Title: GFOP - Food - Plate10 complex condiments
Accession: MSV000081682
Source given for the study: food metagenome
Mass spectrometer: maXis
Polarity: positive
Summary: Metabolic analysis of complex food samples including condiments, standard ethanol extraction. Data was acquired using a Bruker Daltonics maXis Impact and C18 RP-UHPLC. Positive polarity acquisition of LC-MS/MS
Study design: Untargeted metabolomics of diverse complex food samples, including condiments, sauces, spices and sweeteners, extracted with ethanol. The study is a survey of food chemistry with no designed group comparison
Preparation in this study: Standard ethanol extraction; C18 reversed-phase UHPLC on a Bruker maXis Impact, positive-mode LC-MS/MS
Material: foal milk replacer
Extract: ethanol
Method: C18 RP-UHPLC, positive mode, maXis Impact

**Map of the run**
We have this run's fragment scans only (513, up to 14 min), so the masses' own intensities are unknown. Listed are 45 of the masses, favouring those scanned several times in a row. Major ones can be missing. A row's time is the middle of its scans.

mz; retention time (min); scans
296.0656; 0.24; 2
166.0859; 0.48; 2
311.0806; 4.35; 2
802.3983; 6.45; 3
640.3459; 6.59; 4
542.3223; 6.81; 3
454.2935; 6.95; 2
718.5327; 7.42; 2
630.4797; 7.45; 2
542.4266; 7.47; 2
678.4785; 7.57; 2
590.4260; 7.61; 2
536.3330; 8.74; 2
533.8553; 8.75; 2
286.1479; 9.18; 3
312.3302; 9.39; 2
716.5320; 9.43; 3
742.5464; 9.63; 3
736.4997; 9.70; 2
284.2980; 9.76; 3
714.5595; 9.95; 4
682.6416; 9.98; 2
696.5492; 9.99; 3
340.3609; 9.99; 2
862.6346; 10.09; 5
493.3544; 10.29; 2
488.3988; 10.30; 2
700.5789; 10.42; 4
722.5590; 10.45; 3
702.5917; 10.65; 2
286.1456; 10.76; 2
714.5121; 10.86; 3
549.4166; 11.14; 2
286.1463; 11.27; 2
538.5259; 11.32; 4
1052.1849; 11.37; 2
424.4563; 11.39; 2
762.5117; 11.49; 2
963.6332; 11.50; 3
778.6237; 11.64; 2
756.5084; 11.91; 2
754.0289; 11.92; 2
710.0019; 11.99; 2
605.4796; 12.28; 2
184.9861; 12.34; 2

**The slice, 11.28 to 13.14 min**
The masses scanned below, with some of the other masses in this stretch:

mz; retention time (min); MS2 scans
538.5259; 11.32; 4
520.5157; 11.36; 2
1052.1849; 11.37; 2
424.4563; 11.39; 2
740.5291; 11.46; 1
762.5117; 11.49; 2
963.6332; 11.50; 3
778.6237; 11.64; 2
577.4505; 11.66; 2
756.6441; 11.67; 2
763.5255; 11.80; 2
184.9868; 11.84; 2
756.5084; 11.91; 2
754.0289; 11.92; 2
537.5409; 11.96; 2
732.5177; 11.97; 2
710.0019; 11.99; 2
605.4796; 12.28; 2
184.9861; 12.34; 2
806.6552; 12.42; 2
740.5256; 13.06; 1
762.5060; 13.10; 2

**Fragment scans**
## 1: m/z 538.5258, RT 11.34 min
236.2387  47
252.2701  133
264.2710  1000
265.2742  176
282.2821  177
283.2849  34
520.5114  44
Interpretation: Likely the lipid Cer 34:1;O2 (C34H67NO3, [M+H]+).

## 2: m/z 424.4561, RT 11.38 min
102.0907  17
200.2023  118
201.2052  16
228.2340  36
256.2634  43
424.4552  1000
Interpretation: Tentatively N-hexadecyldodecanamide, CCCCCCCCCCCCCCCCNC(=O)CCCCCCCCCCC or a related isomer (C28H57NO, [M+H]+).
Ranked candidates for C28H57NO [M+H]+:
- N-hexadecyldodecanamide, CCCCCCCCCCCCCCCCNC(=O)CCCCCCCCCCC, p=0.41
- N-dodecylhexadecanamide, CCCCCCCCCCCCCCCC(=O)NCCCCCCCCCCCC, p=0.14
- N-tetradecyltetradecanamide, CCCCCCCCCCCCCCNC(=O)CCCCCCCCCCCCC, p=0.10
- N,N-dioctyldodecanamide, CCCCCCCCCCCC(=O)N(CCCCCCCC)CCCCCCCC, p=0.04
- something else, p=0.31
Assigned peaks:
- m/z 102.0907 C5H12NO+
- m/z 200.2023 C12H26NO+
- m/z 228.2340 C14H30NO+
- m/z 256.2634 C16H34NO+
- m/z 424.4552 C28H58NO+ precursor

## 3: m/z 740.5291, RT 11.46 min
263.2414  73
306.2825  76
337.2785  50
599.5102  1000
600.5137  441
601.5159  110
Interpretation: The ion is C41H75NO8P+.

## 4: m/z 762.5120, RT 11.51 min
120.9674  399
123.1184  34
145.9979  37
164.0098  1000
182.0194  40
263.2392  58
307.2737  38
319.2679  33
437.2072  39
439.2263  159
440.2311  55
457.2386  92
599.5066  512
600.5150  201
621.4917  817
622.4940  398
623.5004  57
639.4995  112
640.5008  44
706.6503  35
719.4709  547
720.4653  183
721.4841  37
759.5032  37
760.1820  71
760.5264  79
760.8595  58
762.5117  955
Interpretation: C41H74NNaO8P+; most likely C41H74NO8P as [M+Na]+. No structure assigned.
Assigned peaks:
- m/z 120.9674 C2H2O4P+
- m/z 263.2392 C18H31O+
- m/z 439.2263 C23H36O6P+
- m/z 457.2386 C23H38O7P+
- m/z 599.5066 C39H67O4+
- m/z 762.5117 C41H74NNaO8P+ precursor

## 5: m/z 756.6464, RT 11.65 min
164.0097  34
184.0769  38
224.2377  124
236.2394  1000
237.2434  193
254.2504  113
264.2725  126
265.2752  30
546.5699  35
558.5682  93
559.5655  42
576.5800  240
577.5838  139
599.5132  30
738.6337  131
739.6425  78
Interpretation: Neutral losses: H2O to 738.6337, C6H12O6 to 576.5800.

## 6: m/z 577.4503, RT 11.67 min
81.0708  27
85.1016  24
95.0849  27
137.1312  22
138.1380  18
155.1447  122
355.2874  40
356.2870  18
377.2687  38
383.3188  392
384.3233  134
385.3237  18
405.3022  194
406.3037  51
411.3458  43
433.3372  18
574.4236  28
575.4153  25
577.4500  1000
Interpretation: Low-mass fragments fit 85.1016 C6H13+, 81.0708 C6H9+.

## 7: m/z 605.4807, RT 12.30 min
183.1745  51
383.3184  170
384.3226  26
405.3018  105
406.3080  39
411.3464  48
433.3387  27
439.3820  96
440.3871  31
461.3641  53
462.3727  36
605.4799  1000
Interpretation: Formula candidates: C37H65O6+ 0.17.

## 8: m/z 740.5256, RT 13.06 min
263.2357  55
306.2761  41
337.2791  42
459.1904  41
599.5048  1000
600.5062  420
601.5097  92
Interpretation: phosphatidylethanolamine; PE 36:4; C41H74NO8P; [M+H]+.
Assigned peaks:
- m/z 263.2357 C18H31O+
- m/z 599.5048 C39H67O4+

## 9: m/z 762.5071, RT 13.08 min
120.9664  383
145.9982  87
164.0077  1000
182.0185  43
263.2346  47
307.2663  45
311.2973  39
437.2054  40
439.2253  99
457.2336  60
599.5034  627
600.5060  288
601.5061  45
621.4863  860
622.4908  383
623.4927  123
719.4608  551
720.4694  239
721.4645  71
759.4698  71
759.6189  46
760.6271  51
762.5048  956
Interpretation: Comes out with scan 8, and the two masses fit one molecule, C41H74NO8P, as [M+H]+ there and [M+Na]+ here. That would make the ion C41H74NNaO8P+.
Assigned peaks:
- m/z 145.9982 C2H6NNaO3P+
- m/z 164.0077 C2H8NNaO4P+
- m/z 182.0185 C2H10NNaO5P+
- m/z 263.2346 C16H32NaO+
- m/z 719.4608 C39H69NaO8P+ loss of C2H5N
- m/z 762.5048 C41H74NNaO8P+ precursor

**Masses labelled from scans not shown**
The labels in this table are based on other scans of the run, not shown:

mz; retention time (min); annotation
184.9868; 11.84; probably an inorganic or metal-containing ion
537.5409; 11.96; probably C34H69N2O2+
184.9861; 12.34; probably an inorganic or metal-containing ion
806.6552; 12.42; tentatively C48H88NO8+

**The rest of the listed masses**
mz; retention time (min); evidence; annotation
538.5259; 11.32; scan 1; likely Cer 34:1;O2, C34H67NO3 [M+H]+
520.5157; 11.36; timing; probably [M+H-H2O]+ of the molecule that gives 538.5259 (likely Cer 34:1;O2)
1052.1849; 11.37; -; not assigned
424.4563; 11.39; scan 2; tentatively N-hexadecyldodecanamide or an isomer, C28H57NO [M+H]+
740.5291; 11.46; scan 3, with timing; probably [M+H]+ of the molecule that gives 762.5117 (C41H74NO8P)
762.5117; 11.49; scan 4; probably C41H74NO8P [M+Na]+
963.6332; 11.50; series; likely a PEG-type polymer or detergent, one of a series with steps of C2H4O
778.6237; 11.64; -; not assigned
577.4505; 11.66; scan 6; not assigned
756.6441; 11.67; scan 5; not assigned
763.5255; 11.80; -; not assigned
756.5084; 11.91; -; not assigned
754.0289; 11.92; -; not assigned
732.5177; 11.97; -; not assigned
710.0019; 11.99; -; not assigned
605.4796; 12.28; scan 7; not assigned
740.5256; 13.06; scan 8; PE 36:4, C41H74NO8P [M+H]+
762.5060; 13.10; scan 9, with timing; probably [M+Na]+ of the molecule that gives 740.5256 (PE 36:4)

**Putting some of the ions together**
- At 11.32 min, 2 masses probably come from one molecule, likely Cer 34:1;O2 (C34H67NO3): 538.5259 [M+H]+ and 520.5157 [M+H-H2O]+.
- At 11.49 min, 2 masses probably come from one molecule, C41H74NO8P: 762.5117 [M+Na]+ and 740.5291 [M+H]+.
- At 13.06 min, 2 masses probably come from one molecule, PE 36:4 (C41H74NO8P): 740.5256 [M+H]+ and 762.5060 [M+Na]+.